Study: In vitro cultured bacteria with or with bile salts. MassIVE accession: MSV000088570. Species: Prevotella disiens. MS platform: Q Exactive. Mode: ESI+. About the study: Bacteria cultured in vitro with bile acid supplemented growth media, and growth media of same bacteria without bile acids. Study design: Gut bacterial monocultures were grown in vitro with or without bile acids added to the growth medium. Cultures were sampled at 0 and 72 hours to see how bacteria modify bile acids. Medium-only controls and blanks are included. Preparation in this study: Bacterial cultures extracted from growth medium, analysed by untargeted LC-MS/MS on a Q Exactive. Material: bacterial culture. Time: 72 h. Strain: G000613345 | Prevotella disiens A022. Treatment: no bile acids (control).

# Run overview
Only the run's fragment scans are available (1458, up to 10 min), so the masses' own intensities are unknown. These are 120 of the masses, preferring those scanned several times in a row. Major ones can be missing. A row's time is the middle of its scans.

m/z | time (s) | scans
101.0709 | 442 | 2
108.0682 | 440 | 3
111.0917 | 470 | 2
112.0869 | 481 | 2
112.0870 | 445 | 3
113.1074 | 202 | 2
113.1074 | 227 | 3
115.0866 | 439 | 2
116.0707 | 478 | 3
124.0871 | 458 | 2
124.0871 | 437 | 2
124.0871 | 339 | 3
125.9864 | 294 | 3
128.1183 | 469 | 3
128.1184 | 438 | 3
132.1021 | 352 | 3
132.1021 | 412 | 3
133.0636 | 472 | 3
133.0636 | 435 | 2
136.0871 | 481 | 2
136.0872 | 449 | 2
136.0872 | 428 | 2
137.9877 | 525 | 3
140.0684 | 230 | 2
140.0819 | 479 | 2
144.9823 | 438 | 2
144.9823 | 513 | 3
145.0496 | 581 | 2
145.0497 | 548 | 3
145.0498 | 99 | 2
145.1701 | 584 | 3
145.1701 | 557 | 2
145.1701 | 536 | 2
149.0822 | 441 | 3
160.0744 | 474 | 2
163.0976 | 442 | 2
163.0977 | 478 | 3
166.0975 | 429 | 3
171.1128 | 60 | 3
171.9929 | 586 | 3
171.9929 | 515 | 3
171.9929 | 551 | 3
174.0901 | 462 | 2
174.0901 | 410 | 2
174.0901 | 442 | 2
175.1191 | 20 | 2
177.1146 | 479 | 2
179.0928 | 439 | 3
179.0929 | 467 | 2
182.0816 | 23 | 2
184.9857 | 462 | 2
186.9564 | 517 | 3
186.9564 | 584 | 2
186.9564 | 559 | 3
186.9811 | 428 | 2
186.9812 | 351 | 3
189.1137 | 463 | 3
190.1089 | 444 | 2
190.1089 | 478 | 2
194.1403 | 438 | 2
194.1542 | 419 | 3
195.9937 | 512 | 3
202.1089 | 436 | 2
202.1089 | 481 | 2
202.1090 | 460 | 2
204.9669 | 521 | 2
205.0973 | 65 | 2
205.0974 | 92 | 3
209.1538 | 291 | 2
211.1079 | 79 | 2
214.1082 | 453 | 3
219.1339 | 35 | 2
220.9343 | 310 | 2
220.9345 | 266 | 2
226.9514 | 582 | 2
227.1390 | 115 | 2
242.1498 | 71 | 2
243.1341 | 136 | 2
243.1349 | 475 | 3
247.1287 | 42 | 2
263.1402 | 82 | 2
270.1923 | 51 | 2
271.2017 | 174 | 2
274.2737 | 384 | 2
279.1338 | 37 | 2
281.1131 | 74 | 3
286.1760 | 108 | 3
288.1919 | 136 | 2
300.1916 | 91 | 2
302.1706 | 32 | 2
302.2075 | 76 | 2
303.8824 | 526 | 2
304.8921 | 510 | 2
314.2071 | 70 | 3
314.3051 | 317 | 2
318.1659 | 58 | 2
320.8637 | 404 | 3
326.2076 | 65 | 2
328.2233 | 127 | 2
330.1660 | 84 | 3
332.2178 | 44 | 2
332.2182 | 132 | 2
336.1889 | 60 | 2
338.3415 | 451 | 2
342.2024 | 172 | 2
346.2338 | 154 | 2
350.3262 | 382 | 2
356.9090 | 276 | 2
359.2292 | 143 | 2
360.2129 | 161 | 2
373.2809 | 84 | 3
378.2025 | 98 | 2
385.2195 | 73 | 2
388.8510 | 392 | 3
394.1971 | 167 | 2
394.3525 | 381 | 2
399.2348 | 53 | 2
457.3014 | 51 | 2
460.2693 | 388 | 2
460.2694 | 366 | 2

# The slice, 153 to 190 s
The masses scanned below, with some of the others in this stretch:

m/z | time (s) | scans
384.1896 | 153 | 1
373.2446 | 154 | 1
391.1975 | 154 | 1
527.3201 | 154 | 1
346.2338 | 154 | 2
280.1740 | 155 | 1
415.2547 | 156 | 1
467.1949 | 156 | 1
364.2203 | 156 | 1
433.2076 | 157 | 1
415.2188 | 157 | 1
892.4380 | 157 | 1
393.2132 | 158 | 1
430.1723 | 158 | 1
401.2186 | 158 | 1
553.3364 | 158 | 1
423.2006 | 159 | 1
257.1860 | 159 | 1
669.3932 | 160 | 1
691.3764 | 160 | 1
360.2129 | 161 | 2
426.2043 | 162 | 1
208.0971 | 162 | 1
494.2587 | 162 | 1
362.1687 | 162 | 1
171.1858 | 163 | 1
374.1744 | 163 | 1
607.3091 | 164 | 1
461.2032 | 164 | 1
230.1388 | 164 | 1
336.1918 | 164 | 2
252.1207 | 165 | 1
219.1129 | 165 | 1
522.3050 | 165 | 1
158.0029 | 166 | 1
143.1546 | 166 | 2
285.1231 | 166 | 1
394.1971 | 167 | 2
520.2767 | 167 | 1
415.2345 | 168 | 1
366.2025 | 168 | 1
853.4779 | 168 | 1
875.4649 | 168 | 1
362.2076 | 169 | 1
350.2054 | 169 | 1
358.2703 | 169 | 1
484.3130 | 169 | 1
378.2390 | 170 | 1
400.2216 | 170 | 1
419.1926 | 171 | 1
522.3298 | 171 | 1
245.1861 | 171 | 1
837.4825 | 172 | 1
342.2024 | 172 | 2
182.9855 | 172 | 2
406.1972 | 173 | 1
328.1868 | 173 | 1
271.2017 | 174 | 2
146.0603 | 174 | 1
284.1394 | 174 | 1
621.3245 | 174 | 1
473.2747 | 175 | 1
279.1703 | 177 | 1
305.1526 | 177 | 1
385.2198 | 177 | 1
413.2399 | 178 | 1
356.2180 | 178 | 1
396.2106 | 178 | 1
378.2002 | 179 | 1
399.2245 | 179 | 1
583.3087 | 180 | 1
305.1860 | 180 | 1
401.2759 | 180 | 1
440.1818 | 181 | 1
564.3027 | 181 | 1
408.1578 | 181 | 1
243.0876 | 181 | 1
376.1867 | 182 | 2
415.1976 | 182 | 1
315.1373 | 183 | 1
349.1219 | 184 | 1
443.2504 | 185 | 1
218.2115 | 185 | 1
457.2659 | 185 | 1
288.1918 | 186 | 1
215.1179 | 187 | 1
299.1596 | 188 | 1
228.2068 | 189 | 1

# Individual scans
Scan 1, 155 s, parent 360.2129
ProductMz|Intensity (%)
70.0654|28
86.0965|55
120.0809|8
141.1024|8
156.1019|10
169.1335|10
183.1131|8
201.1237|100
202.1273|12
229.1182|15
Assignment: Tentatively Asp-Ile-Ile, CCC(C)C(NC(=O)C(NC(=O)C(N)CC(=O)O)C(C)CC)C(=O)O or a related isomer (C16H29N3O6, [M+H]+). Confidence 0.51.
Annotated peaks:
229.1182 C10H17N2O4+
201.1237 C9H17N2O3+
183.1131 C9H15N2O2+
169.1335 C9H17N2O+
156.1019 C8H14NO2+
141.1024 C7H13N2O+
120.0809 C8H10N+
86.0965 C5H12N+
70.0654 C4H8N+

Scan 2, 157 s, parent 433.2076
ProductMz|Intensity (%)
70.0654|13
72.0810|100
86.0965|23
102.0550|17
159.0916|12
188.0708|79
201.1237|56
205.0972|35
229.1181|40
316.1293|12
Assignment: Tentatively CC(C)C(N)C(=O)NC(CCC(=O)O)C(=O)NC(Cc1c[nH]c2ccccc12)C(=O)O or a related isomer (C21H28N4O6, [M+H]+). Confidence 0.52. Likely class: Polypeptides.
Annotated peaks:
316.1293 C16H18N3O4+
229.1181 C10H17N2O4+
205.0972 C11H13N2O2+
201.1237 C9H17N2O3+
188.0708 C11H10NO2+
159.0916 C10H11N2+
102.0550 C4H8NO2+
86.0965 C5H12N+
72.0810 C4H10N+
70.0654 C4H8N+
Structure candidates for C21H28N4O6 [M+H]+, most likely first:
CC(C)C(N)C(=O)NC(CCC(=O)O)C(=O)NC(Cc1c[nH]c2ccccc12)C(=O)O (34%)
CC(C)C(NC(=O)C(N)CCC(=O)O)C(=O)NC(Cc1c[nH]c2ccccc12)C(=O)O (7%)
something else (59%)

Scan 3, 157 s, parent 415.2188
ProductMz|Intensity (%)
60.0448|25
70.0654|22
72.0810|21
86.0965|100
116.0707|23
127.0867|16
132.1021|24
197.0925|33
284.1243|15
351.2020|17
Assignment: C18H31N4O7+; most likely C18H30N4O7 as [M+H]+. No structure assigned. Confidence 0.92.
Annotated peaks:
351.2020 C17H27N4O4+ (CH2O2 + H2O lost)
284.1243 C12H18N3O5+
197.0925 C9H13N2O3+
132.1021 C6H14NO2+
127.0867 C6H11N2O+
116.0707 C5H10NO2+
86.0965 C5H12N+
72.0810 C4H10N+
70.0654 C4H8N+
60.0448 C2H6NO+

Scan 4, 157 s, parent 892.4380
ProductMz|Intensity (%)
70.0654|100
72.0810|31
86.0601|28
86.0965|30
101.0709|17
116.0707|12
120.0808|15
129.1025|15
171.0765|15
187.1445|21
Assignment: Low-mass fragments fit 171.0765 C7H11N2O3+, 129.1025 C6H13N2O+, 120.0808 C8H10N+, 116.0707 C5H10NO2+, 101.0709 C4H9N2O+, 86.0965 C5H12N+, 86.0601 C4H8NO+, 72.0810 C4H10N+, 70.0654 C4H8N+. Possible markers: 120.0808 (phenylalanine immonium), 86.0965 (leucine or isoleucine immonium), 70.0654 (proline immonium).

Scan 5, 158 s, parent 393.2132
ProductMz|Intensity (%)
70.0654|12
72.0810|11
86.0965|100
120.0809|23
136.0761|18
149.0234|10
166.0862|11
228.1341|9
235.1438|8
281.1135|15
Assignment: C19H29N4O5+; most likely C19H28N4O5 as [M+H]+. No structure assigned. Confidence 0.98.
Annotated peaks:
281.1135 C13H17N2O5+
235.1438 C13H19N2O2+
228.1341 C10H18N3O3+
166.0862 C9H12NO2+
149.0234 C8H5O3+
136.0761 C8H10NO+
120.0809 C8H10N+
86.0965 C5H12N+
72.0810 C4H10N+
70.0654 C4H8N+

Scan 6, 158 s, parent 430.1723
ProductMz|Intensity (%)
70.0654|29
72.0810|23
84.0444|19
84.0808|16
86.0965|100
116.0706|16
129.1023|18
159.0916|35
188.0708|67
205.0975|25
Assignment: C20H24N5O6+; most likely C20H23N5O6 as [M+H]+. No structure assigned. Confidence 0.77.
Annotated peaks:
205.0975 C11H13N2O2+
188.0708 C11H10NO2+
159.0916 C10H11N2+
129.1023 C6H13N2O+
116.0706 C5H10NO2+
86.0965 C5H12N+
84.0808 C5H10N+
84.0444 C4H6NO+
72.0810 C4H10N+
70.0654 C4H8N+
Structure candidates for C20H23N5O6 [M+H]+, most likely first:
NC(=O)CC(NC(=O)C1CCC(=O)N1)C(=O)NC(Cc1c[nH]c2ccccc12)C(=O)O (13%)
something else (87%)

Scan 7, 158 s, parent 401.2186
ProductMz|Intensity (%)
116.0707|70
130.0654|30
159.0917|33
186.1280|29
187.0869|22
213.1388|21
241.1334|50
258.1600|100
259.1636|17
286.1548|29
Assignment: [M+H]+ of C21H28N4O4; probably CC(C)C(NC(=O)C(N)Cc1c[nH]c2ccccc12)C(=O)N1CCCC1C(=O)O or a near isomer. Confidence 0.77.
Annotated peaks:
286.1548 C16H20N3O2+
258.1600 C15H20N3O+
241.1334 C15H17N2O+
213.1388 C14H17N2+
187.0869 C11H11N2O+
186.1280 C13H16N+
159.0917 C10H11N2+
130.0654 C9H8N+
116.0707 C5H10NO2+

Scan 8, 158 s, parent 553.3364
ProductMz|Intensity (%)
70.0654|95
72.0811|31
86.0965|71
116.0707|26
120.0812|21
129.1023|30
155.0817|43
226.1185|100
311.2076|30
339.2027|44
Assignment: Tentative composition C26H45N6O7+. This scan alone may not settle the call. Confidence 0.69.
Annotated peaks:
339.2027 C16H27N4O4+
226.1185 C10H16N3O3+
155.0817 C7H11N2O2+
129.1023 C6H13N2O+
120.0812 C8H10N+
116.0707 C5H10NO2+
86.0965 C5H12N+
72.0811 C4H10N+
70.0654 C4H8N+
Structure candidates for C26H44N6O7 [M+H]+, most likely first:
CCC(C)C(NC(=O)C(N)CC(N)=O)C(=O)N1CCCC1C(=O)N1CCCC1C(=O)NC(CC(C)C)C(=O)O (22%)
CCC(C)C(NC(=O)C1CCCN1C(=O)C1CCCN1C(=O)C(NC(=O)C(N)CC(N)=O)C(C)CC)C(=O)O (in silico) (6%)
something else (72%)

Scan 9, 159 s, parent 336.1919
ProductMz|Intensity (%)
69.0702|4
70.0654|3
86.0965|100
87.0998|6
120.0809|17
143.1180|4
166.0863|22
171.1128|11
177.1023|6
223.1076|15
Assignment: Tentatively Ile-Gly-Phe, CCC(C)C(N)C(=O)NCC(=O)NC(Cc1ccccc1)C(=O)O or a related isomer (C17H25N3O4, [M+H]+). Confidence 0.61. Likely class: Polypeptides.
Annotated peaks:
223.1076 C11H15N2O3+
177.1023 C10H13N2O+
171.1128 C8H15N2O2+
166.0863 C9H12NO2+
143.1180 C7H15N2O+
120.0809 C8H10N+
86.0965 C5H12N+

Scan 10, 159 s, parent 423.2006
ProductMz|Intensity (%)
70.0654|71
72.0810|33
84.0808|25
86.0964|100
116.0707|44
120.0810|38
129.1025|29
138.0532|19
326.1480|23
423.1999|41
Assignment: Appears at about the same time as scan 7, and together they fit one molecule, C21H28N4O4, as [M+H]+ there and [M+Na]+ here. Going by this scan only: Tentative composition C18H32KN4O5+. Another ion of the same compound would help confirm this. Confidence 0.64.
Annotated peaks:
423.1999 C18H32KN4O5+ precursor
326.1480 C13H25KN3O4+ (C5H7NO lost)
129.1025 C6H13N2O+
120.0810 C8H10N+
116.0707 C5H10NO2+
86.0964 C5H12N+
84.0808 C5H10N+
72.0810 C4H10N+
70.0654 C4H8N+

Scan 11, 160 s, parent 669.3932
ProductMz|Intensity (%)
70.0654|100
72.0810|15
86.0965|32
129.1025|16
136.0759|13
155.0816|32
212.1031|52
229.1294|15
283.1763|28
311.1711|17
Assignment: Low-mass fragments fit 155.0816 C7H11N2O2+, 136.0759 C8H10NO+, 129.1025 C6H13N2O+, 86.0965 C5H12N+, 72.0810 C4H10N+, 70.0654 C4H8N+. Possible markers: 86.0965 (leucine or isoleucine immonium), 70.0654 (proline immonium).

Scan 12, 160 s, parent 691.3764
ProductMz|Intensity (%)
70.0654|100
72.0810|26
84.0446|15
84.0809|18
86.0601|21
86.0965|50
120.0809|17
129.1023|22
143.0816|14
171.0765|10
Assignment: Tentative composition C32H51N8O9+. Confidence 0.53.
Annotated peaks:
171.0765 C7H11N2O3+
143.0816 C6H11N2O2+
129.1023 C6H13N2O+
120.0809 C8H10N+
86.0965 C5H12N+
86.0601 C4H8NO+
84.0809 C5H10N+
84.0446 C4H6NO+
72.0810 C4H10N+
70.0654 C4H8N+

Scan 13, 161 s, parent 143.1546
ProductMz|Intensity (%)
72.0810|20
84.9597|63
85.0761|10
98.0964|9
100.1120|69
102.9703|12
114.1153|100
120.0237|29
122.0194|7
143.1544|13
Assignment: C8H19N2+; most likely C8H18N2 as [M+H]+. No structure assigned. Confidence 0.74.
Annotated peaks:
143.1544 C8H19N2+ precursor
100.1120 C6H14N+ (C2H5N lost)
98.0964 C6H12N+ (C2H7N lost)
85.0761 C4H9N2+ (C4H10 lost)
72.0810 C4H10N+ (C4H9N lost)

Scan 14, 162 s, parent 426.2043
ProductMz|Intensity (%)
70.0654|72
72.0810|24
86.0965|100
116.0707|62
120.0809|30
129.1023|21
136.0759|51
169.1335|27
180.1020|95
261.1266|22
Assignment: C20H32N3O5S+; most likely C20H31N3O5S as [M+H]+. No structure assigned. Confidence 0.80.
Annotated peaks:
180.1020 C10H14NO2+
169.1335 C9H17N2O+
136.0759 C8H10NO+
129.1023 C6H13N2O+
120.0809 C8H10N+
116.0707 C5H10NO2+
86.0965 C5H12N+
72.0810 C4H10N+
70.0654 C4H8N+

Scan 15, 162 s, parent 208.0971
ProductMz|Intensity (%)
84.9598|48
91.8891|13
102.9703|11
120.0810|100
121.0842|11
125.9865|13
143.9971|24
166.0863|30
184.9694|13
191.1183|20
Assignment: Likely N-acetylphenylalanine, CC(=O)NC(Cc1ccccc1)C(=O)O (C11H13NO3, [M+H]+). Much of the strong signal is not assigned to this ion.

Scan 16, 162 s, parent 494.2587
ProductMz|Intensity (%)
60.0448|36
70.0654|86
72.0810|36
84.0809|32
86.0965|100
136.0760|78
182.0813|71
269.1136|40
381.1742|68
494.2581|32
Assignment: C21H37N5NaO7+; most likely C21H37N5O7 as [M+Na]+. No structure assigned. Confidence 0.88. Likely class: Carboxylic acids and derivatives. Another ion of the same compound would help confirm this.
Annotated peaks:
494.2581 C21H37N5NaO7+ precursor
381.1742 C15H26N4NaO6+
269.1136 C12H17N2O5+
182.0813 C9H12NO3+
136.0760 C8H10NO+
86.0965 C5H12N+
84.0809 C5H10N+
72.0810 C4H10N+
70.0654 C4H8N+
60.0448 C2H6NO+

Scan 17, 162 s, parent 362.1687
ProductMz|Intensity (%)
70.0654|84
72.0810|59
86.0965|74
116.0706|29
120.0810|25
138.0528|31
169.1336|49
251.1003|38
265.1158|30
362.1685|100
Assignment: C16H25N3NaO5+; most likely C16H25N3O5 as [M+Na]+. No structure assigned. Another ion of the same compound would help confirm this. Confidence 0.82.
Annotated peaks:
362.1685 C16H25N3NaO5+ precursor
265.1158 C11H18N2NaO4+ (C5H7NO lost)
251.1003 C10H16N2NaO4+
169.1336 C9H17N2O+
138.0528 C5H9NNaO2+
120.0810 C8H10N+
116.0706 C5H10NO2+
86.0965 C5H12N+
72.0810 C4H10N+
70.0654 C4H8N+

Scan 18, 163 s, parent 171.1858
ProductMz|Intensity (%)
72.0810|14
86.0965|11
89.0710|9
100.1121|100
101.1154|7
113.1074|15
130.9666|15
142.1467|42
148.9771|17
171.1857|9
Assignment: C10H23N2+; most likely C10H22N2 as [M+H]+. No structure assigned. Confidence 0.88.
Annotated peaks:
171.1857 C10H23N2+ precursor
113.1074 C6H13N2+ (C4H10 lost)
100.1121 C6H14N+ (C4H9N lost)
86.0965 C5H12N+ (C5H11N lost)
72.0810 C4H10N+ (C6H13N lost)
Structure candidates for C10H22N2 [M+H]+, most likely first:
N,N,N',N'-tetraethylethene-1,2-diamine, CCN(C=CN(CC)CC)CC (17%)
something else (83%)

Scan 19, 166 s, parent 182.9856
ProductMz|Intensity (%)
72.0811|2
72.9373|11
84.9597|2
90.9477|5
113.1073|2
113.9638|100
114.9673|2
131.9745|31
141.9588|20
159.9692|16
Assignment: Likely inorganic or metal-containing ion. Confidence 0.80.

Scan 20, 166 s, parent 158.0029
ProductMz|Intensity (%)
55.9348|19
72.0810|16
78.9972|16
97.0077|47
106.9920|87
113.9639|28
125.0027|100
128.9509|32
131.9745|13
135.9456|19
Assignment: Not annotated.

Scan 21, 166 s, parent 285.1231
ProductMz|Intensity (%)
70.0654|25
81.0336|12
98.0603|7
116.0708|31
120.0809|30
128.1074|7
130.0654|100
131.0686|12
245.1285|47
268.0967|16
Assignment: C16H17N2O3+; most likely C16H16N2O3 as [M+H]+. No structure assigned. Confidence 0.90.
Annotated peaks:
268.0967 C16H14NO3+ (NH3 lost)
130.0654 C9H8N+
120.0809 C8H10N+
116.0708 C5H10NO2+
98.0603 C5H8NO+
81.0336 C5H5O+
70.0654 C4H8N+

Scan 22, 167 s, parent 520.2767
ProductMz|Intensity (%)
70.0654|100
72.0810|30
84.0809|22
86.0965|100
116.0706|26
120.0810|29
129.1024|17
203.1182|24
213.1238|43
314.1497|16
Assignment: Low-mass fragments fit 129.1024 C6H13N2O+, 120.0810 C8H10N+, 116.0706 C5H10NO2+, 86.0965 C5H12N+, 84.0809 C5H10N+, 72.0810 C4H10N+, 70.0654 C4H8N+. Possible markers: 120.0810 (phenylalanine immonium), 86.0965 (leucine or isoleucine immonium), 84.0809 (lysine or pipecolate immonium). Candidate ion formulas, none certain: C25H38N5O7+ 0.16.

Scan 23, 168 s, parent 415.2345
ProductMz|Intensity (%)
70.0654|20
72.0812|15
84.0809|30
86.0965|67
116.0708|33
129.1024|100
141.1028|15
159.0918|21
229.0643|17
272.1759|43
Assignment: Tentatively CCC(C)C(NC(=O)C(N)Cc1c[nH]c2ccccc12)C(=O)N1CCCC1C(=O)O or a related isomer (C22H30N4O4, [M+H]+). Confidence 0.50. Likely class: Carboxylic acids and derivatives.
Annotated peaks:
272.1759 C16H22N3O+
159.0918 C10H11N2+
141.1028 C7H13N2O+
129.1024 C6H13N2O+
116.0708 C5H10NO2+
86.0965 C5H12N+
84.0809 C5H10N+
72.0812 C4H10N+
70.0654 C4H8N+

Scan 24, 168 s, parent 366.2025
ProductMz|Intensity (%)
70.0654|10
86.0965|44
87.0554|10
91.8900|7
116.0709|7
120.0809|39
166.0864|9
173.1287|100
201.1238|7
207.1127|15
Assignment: Tentatively Ser-Leu-Phe, CC(C)CC(NC(=O)C(N)CO)C(=O)NC(Cc1ccccc1)C(=O)O or a related isomer (C18H27N3O5, [M+H]+). Confidence 0.53. Likely class: Polypeptides.
Annotated peaks:
207.1127 C11H15N2O2+
201.1238 C9H17N2O3+
173.1287 C8H17N2O2+
166.0864 C9H12NO2+
120.0809 C8H10N+
116.0709 C5H10NO2+
87.0554 C3H7N2O+
86.0965 C5H12N+
70.0654 C4H8N+
Structure candidates for C18H27N3O5 [M+H]+, most likely first:
Ser-Leu-Phe, CC(C)CC(NC(=O)C(N)CO)C(=O)NC(Cc1ccccc1)C(=O)O (26%)
Ser-Ile-Phe, CCC(C)C(NC(=O)C(N)CO)C(=O)NC(Cc1ccccc1)C(=O)O (7%)
something else (67%)

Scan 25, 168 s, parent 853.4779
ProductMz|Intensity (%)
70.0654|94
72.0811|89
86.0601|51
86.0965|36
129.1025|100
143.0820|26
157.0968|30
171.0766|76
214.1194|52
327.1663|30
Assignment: Tentative composition C38H65N10O12+. Another ion of the same compound would help confirm this. Confidence 0.59.
Annotated peaks:
214.1194 C9H16N3O3+
171.0766 C7H11N2O3+
157.0968 C7H13N2O2+
143.0820 C6H11N2O2+
129.1025 C6H13N2O+
86.0965 C5H12N+
86.0601 C4H8NO+
72.0811 C4H10N+
70.0654 C4H8N+

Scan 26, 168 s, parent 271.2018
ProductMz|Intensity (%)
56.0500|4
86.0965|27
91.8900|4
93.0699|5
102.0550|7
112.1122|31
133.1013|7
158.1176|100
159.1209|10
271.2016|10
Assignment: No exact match. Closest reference: Leucylproline, CC(C)CC(N)C(=O)N1CCCC1C(=O)O ([M+H]+ 229.1547), shifted by +42.0470 (+C3H6). Likely C14H26N2O3, observed as [M+H]+. The link is tentative.
Annotated peaks:
271.2016 C14H27N2O3+ precursor
158.1176 C8H16NO2+
112.1122 C7H14N+
93.0699 C7H9+
86.0965 C5H12N+

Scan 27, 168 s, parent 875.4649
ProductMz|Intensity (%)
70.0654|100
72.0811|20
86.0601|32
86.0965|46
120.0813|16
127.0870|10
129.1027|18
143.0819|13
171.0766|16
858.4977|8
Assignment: Low-mass fragments fit 171.0766 C7H11N2O3+, 143.0819 C6H11N2O2+, 129.1027 C6H13N2O+, 127.0870 C6H11N2O+, 120.0813 C8H10N+, 86.0965 C5H12N+, 86.0601 C4H8NO+, 72.0811 C4H10N+, 70.0654 C4H8N+. Possible markers: 120.0813 (phenylalanine immonium), 86.0965 (leucine or isoleucine immonium), 70.0654 (proline immonium).

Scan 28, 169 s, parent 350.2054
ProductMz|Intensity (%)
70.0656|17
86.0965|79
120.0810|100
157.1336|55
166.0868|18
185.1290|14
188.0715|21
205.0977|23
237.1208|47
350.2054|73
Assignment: Low-mass fragments fit 166.0868 C9H12NO2+, 157.1336 C8H17N2O+, 120.0810 C8H10N+, 86.0965 C5H12N+, 70.0656 C4H8N+. Possible markers: 120.0810 (phenylalanine immonium), 86.0965 (leucine or isoleucine immonium), 70.0656 (proline immonium).

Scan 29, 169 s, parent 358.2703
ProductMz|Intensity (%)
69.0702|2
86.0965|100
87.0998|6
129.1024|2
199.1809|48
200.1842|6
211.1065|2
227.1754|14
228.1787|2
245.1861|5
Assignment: C18H36N3O4+; most likely C18H35N3O4 as [M+H]+. No structure assigned. Confidence 0.99.
Annotated peaks:
245.1861 C12H25N2O3+
227.1754 C12H23N2O2+
199.1809 C11H23N2O+
86.0965 C5H12N+
Structure candidates for C18H35N3O4 [M+H]+, most likely first:
Leu-leu-leu, CC(C)CC(N)C(=O)NC(CC(C)C)C(=O)NC(CC(C)C)C(=O)O (15%)
Ile-Ile-Ile, CCC(C)C(N)C(=O)NC(C(=O)NC(C(=O)O)C(C)CC)C(C)CC (4%)
something else (81%)

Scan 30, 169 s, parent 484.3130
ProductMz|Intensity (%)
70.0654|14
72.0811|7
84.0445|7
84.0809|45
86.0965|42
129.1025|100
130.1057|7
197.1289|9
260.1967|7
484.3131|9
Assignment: The ion is C23H42N5O6+. Confidence 0.95.
Annotated peaks:
484.3131 C23H42N5O6+ precursor
260.1967 C12H26N3O3+
197.1289 C10H17N2O2+
129.1025 C6H13N2O+
86.0965 C5H12N+
84.0809 C5H10N+
84.0445 C4H6NO+
72.0811 C4H10N+
70.0654 C4H8N+

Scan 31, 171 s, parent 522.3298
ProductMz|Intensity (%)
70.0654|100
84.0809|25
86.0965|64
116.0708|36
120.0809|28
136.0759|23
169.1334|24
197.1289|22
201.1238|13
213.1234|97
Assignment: C26H44N5O6+; most likely C26H43N5O6 as [M+H]+. No structure assigned. Confidence 0.93. Likely class: Polypeptides.
Annotated peaks:
213.1234 C10H17N2O3+
201.1238 C9H17N2O3+
197.1289 C10H17N2O2+
169.1334 C9H17N2O+
136.0759 C8H10NO+
120.0809 C8H10N+
116.0708 C5H10NO2+
86.0965 C5H12N+
84.0809 C5H10N+
70.0654 C4H8N+

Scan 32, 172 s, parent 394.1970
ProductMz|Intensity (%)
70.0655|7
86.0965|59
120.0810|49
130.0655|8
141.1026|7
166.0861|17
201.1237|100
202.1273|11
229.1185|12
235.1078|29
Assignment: C19H28N3O6+; most likely C19H27N3O6 as [M+H]+. No structure assigned. Confidence 0.96. Likely class: Polypeptides.
Annotated peaks:
235.1078 C12H15N2O3+
229.1185 C10H17N2O4+
201.1237 C9H17N2O3+
166.0861 C9H12NO2+
141.1026 C7H13N2O+
130.0655 C9H8N+
120.0810 C8H10N+
86.0965 C5H12N+
70.0655 C4H8N+
Structure candidates for C19H27N3O6 [M+H]+, most likely first:
Asp-Ile-Phe, CCC(C)C(NC(=O)C(N)CC(=O)O)C(=O)NC(Cc1ccccc1)C(=O)O (52%)
Asp-Leu-Phe, CC(C)CC(NC(=O)C(N)CC(=O)O)C(=O)NC(Cc1ccccc1)C(=O)O (7%)
something else (41%)

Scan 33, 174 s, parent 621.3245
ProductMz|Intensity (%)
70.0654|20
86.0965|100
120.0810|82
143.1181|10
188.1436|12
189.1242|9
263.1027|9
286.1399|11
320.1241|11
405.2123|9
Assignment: C29H45N6O9+; most likely C29H44N6O9 as [M+H]+. No structure assigned. Confidence 0.97.
Annotated peaks:
320.1241 C15H18N3O5+
286.1399 C12H20N3O5+
263.1027 C13H15N2O4+
189.1242 C8H17N2O3+
188.1436 C13H18N+
143.1181 C7H15N2O+
120.0810 C8H10N+
86.0965 C5H12N+
70.0654 C4H8N+

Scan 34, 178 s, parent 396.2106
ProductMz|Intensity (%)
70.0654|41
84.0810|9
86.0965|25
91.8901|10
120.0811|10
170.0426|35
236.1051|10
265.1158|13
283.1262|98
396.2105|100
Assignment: C17H31N3NaO6+; most likely C17H31N3O6 as [M+Na]+. No structure assigned. Another ion of the same compound would help confirm this. Confidence 0.93.
Annotated peaks:
396.2105 C17H31N3NaO6+ precursor
283.1262 C11H20N2NaO5+
265.1158 C11H18N2NaO4+
170.0426 C5H9NNaO4+
120.0811 C8H10N+
86.0965 C5H12N+
84.0810 C5H10N+
70.0654 C4H8N+

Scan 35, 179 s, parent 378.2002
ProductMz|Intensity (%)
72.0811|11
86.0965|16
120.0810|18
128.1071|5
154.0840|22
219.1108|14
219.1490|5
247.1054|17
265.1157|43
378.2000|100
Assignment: C17H29N3NaO5+; most likely C17H29N3O5 as [M+Na]+. No structure assigned. Confidence 0.93.
Annotated peaks:
378.2000 C17H29N3NaO5+ precursor
265.1157 C11H18N2NaO4+
247.1054 C11H16N2NaO3+
219.1490 C13H19N2O+
219.1108 C10H16N2NaO2+
154.0840 C6H13NNaO2+
128.1071 C7H14NO+
120.0810 C8H10N+
86.0965 C5H12N+
72.0811 C4H10N+
Structure candidates for C17H29N3O5 [M+Na]+, most likely first:
CC(C)CC(NC(=O)C(CC(C)C)NC(=O)C1CCC(=O)N1)C(=O)O (in silico) (5%)
CCC(C)C(NC(=O)C1CCC(=O)N1)C(=O)NC(CC(C)C)C(=O)O (in silico) (4%)
CCC(C)C(NC(=O)C(NC(=O)C1CCC(=O)N1)C(C)CC)C(=O)O (in silico) (3%)
CCC(C)C(NC(=O)C(CC(C)C)NC(=O)C1CCC(=O)N1)C(=O)O (in silico) (3%)
something else (85%)

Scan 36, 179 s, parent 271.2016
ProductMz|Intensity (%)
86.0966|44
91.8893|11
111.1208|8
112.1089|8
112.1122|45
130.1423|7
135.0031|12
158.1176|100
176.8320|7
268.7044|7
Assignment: C14H27N2O3+; most likely C14H26N2O3 as [M+H]+. No structure assigned. Confidence 0.95.
Annotated peaks:
158.1176 C8H16NO2+
112.1122 C7H14N+
86.0966 C5H12N+

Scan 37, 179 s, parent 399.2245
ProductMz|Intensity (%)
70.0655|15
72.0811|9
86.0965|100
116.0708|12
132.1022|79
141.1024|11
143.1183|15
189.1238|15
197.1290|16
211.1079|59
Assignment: The ion is C18H31N4O6+. Confidence 0.97.
Annotated peaks:
211.1079 C10H15N2O3+
197.1290 C10H17N2O2+
189.1238 C8H17N2O3+
143.1183 C7H15N2O+
141.1024 C7H13N2O+
132.1022 C6H14NO2+
116.0708 C5H10NO2+
86.0965 C5H12N+
72.0811 C4H10N+
70.0655 C4H8N+

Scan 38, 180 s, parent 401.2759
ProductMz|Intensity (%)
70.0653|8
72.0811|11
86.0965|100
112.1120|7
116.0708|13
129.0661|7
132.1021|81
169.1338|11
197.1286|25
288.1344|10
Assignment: C19H37N4O5+; most likely C19H36N4O5 as [M+H]+. No structure assigned. Confidence 0.86. Likely class: Polypeptides. This scan alone may not settle the call.
Annotated peaks:
197.1286 C10H17N2O2+
169.1338 C9H17N2O+
132.1021 C6H14NO2+
129.0661 C5H9N2O2+
116.0708 C5H10NO2+
112.1120 C7H14N+
86.0965 C5H12N+
72.0811 C4H10N+
70.0653 C4H8N+

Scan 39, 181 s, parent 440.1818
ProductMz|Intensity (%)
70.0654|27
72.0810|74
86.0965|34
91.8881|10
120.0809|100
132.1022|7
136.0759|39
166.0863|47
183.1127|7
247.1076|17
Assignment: Candidate ion formulas, none certain: C23H26N3O6+ 0.82. The first would be C23H25N3O6 as [M+H]+. If C23H26N3O6+: assigned product ions: 247.1076 C13H15N2O3+, 183.1127 C9H15N2O2+, 166.0863 C9H12NO2+, 136.0759 C8H10NO+, 132.1022 C6H14NO2+, 120.0809 C8H10N+, 86.0965 C5H12N+, 72.0810 C4H10N+, 70.0654 C4H8N+.

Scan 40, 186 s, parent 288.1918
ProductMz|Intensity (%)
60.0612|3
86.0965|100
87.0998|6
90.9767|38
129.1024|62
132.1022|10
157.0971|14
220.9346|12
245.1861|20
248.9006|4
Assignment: C13H26N3O4+; most likely C13H25N3O4 as [M+H]+. No structure assigned. Confidence 1.00. Likely class: Carboxylic acids and derivatives.
Annotated peaks:
245.1861 C12H25N2O3+ (HNCO lost)
157.0971 C7H13N2O2+
132.1022 C6H14NO2+
129.1024 C6H13N2O+
86.0965 C5H12N+
Structure candidates for C13H25N3O4 [M+H]+, most likely first:
CCC(C)C(NC(=O)C(CC(C)C)NC(N)=O)C(=O)O (10%)
CCC(C)C(NC(N)=O)C(=O)NC(CC(C)C)C(=O)O (4%)
something else (86%)

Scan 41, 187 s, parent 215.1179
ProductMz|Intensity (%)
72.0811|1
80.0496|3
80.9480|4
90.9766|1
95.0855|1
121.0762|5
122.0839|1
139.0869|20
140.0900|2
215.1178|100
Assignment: C13H15N2O+; most likely C13H14N2O as [M+H]+. No structure assigned. Confidence 0.97.
Annotated peaks:
215.1178 C13H15N2O+ precursor
139.0869 C7H11N2O+ (C6H4 lost)
121.0762 C7H9N2+ (C6H6O lost)
95.0855 C7H11+
80.0496 C5H6N+
72.0811 C4H10N+

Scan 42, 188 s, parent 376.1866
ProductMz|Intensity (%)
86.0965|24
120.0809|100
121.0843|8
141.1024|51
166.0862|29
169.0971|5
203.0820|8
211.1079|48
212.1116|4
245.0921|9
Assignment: C19H26N3O5+; most likely C19H25N3O5 as [M+H]+. No structure assigned. Confidence 0.96. Likely class: Carboxylic acids and derivatives.
Annotated peaks:
245.0921 C13H13N2O3+
211.1079 C10H15N2O3+
203.0820 C11H11N2O2+
169.0971 C8H13N2O2+
166.0862 C9H12NO2+
141.1024 C7H13N2O+
120.0809 C8H10N+
86.0965 C5H12N+
Structure candidates for C19H25N3O5 [M+H]+, most likely first:
CC(C)CC1NC(=O)C(CC(=O)NC(Cc2ccccc2)C(=O)O)NC1=O (in silico) (22%)
something else (78%)

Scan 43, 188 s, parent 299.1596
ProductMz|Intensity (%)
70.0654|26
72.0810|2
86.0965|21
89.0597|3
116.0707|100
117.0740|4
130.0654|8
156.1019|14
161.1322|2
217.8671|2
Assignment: Tentatively CCC(C)C(NC(=O)C1CO1)C(=O)N1CCCC1C(=O)O or a related isomer (C14H22N2O5, [M+H]+). Confidence 0.52. Likely class: Carboxylic acids and derivatives.
Annotated peaks:
156.1019 C8H14NO2+
130.0654 C9H8N+
116.0707 C5H10NO2+
86.0965 C5H12N+
70.0654 C4H8N+
Structure candidates for C14H22N2O5 [M+H]+, most likely first:
CCC(C)C(NC(=O)C1CO1)C(=O)N1CCCC1C(=O)O (17%)
CCC(C)C(NC(=O)C(C)=O)C(=O)N1CCCC1C(=O)O (in silico) (3%)
something else (80%)

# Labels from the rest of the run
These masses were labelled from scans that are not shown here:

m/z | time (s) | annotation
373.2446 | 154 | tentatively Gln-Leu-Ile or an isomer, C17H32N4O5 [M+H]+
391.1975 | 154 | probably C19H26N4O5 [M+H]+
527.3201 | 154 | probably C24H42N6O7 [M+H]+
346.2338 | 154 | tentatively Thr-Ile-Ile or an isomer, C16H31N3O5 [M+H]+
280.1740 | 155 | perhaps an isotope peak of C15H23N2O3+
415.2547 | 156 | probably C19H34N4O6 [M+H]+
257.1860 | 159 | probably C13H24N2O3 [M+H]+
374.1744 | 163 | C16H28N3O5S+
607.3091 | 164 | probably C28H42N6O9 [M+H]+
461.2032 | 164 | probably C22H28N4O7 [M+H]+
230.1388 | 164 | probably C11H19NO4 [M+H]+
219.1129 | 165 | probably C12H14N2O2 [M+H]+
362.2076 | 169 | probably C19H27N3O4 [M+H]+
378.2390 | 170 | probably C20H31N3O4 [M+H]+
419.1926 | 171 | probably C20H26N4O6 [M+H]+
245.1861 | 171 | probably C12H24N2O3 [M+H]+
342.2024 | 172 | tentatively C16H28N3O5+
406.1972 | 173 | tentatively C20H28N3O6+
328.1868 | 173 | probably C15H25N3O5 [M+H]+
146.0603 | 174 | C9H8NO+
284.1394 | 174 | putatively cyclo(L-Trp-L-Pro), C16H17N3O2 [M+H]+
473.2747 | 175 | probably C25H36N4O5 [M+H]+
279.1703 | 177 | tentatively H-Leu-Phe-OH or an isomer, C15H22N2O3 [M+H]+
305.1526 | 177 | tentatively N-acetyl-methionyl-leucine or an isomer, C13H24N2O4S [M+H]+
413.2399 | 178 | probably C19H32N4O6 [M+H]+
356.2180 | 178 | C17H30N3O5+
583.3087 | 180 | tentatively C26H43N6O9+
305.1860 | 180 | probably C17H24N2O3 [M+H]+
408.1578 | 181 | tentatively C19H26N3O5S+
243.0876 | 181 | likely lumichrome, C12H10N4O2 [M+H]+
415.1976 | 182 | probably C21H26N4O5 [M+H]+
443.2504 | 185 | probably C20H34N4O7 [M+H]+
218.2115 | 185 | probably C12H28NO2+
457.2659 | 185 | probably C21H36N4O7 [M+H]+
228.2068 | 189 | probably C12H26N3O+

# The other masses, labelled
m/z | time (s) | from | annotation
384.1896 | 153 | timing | probably [M+K]+ of the molecule that gives 346.2338 (tentatively Thr-Ile-Ile or an isomer)
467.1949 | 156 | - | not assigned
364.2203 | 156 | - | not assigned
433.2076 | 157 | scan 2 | tentatively CC(C)C(N)C(=O)NC(CCC(=O)O)C(=O)NC(Cc1c[nH]c2ccccc12)C(=O)O or an isomer, C21H28N4O6 [M+H]+
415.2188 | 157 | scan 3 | probably C18H30N4O7 [M+H]+
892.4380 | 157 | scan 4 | not assigned
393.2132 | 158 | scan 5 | probably C19H28N4O5 [M+H]+
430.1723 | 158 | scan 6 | probably C20H23N5O6 [M+H]+
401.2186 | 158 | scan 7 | likely CC(C)C(NC(=O)C(N)Cc1c[nH]c2ccccc12)C(=O)N1CCCC1C(=O)O or an isomer, C21H28N4O4 [M+H]+
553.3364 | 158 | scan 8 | tentatively C26H45N6O7+
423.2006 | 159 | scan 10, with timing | tentatively C18H32KN4O5+, though it may just be [M+Na]+ of the molecule that gives 401.2186 (C21H28N4O4)
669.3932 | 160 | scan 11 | not assigned
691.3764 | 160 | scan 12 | tentatively C32H51N8O9+
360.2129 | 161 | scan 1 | tentatively Asp-Ile-Ile or an isomer, C16H29N3O6 [M+H]+
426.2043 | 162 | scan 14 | probably C20H31N3O5S [M+H]+
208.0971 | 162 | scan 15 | likely N-acetylphenylalanine, C11H13NO3 [M+H]+ (the spectrum may be mixed)
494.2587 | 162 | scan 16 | probably C21H37N5O7 [M+Na]+
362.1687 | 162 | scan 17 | probably C16H25N3O5 [M+Na]+
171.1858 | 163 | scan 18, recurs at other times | probably C10H22N2 [M+H]+ (perhaps background, or a peak's tail)
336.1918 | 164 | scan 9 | tentatively Ile-Gly-Phe or an isomer, C17H25N3O4 [M+H]+
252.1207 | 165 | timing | probably [M+Na]+ of the molecule that gives 230.1388 (C11H19NO4)
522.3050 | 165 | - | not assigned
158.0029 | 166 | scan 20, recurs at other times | not assigned (perhaps background, or a peak's tail)
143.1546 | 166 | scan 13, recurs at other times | probably C8H18N2 [M+H]+ (perhaps background, or a peak's tail)
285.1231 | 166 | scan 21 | probably C16H16N2O3 [M+H]+
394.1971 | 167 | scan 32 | probably C19H27N3O6 [M+H]+
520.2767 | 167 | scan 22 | not assigned
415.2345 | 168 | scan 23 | tentatively CCC(C)C(NC(=O)C(N)Cc1c[nH]c2ccccc12)C(=O)N1CCCC1C(=O)O or an isomer, C22H30N4O4 [M+H]+
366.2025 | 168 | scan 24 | tentatively Ser-Leu-Phe or an isomer, C18H27N3O5 [M+H]+
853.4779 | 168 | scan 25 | tentatively C38H65N10O12+
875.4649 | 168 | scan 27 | not assigned
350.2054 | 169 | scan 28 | not assigned
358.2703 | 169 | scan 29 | probably C18H35N3O4 [M+H]+
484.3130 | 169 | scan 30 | C23H42N5O6+
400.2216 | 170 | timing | probably [M+Na]+ of the molecule that gives 378.2390 (C20H31N3O4)
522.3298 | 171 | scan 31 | probably C26H43N5O6 [M+H]+
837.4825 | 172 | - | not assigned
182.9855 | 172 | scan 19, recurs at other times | probably an inorganic or metal-containing ion (perhaps background, or a peak's tail)
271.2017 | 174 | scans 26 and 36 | probably C14H26N2O3 [M+H]+
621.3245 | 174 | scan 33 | probably C29H44N6O9 [M+H]+
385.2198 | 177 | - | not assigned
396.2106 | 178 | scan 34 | probably C17H31N3O6 [M+Na]+
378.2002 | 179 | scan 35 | probably C17H29N3O5 [M+Na]+
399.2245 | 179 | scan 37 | C18H31N4O6+
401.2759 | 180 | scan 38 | probably C19H36N4O5 [M+H]+
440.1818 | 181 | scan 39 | not assigned
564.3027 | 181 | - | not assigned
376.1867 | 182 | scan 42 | probably C19H25N3O5 [M+H]+
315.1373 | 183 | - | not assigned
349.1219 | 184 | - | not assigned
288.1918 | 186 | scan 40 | probably C13H25N3O4 [M+H]+
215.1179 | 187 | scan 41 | probably C13H14N2O [M+H]+
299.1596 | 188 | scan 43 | tentatively CCC(C)C(NC(=O)C1CO1)C(=O)N1CCCC1C(=O)O or an isomer, C14H22N2O5 [M+H]+

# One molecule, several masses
- At 154 s, 2 masses probably come from one molecule, tentatively Thr-Ile-Ile or an isomer (C16H31N3O5): 346.2338 [M+H]+ and 384.1896 [M+K]+.
- At 164 s, 2 masses probably come from one molecule, C11H19NO4: 230.1388 [M+H]+ and 252.1207 [M+Na]+.
- At 170 s, 2 masses probably come from one molecule, C20H31N3O4: 378.2390 [M+H]+ and 400.2216 [M+Na]+.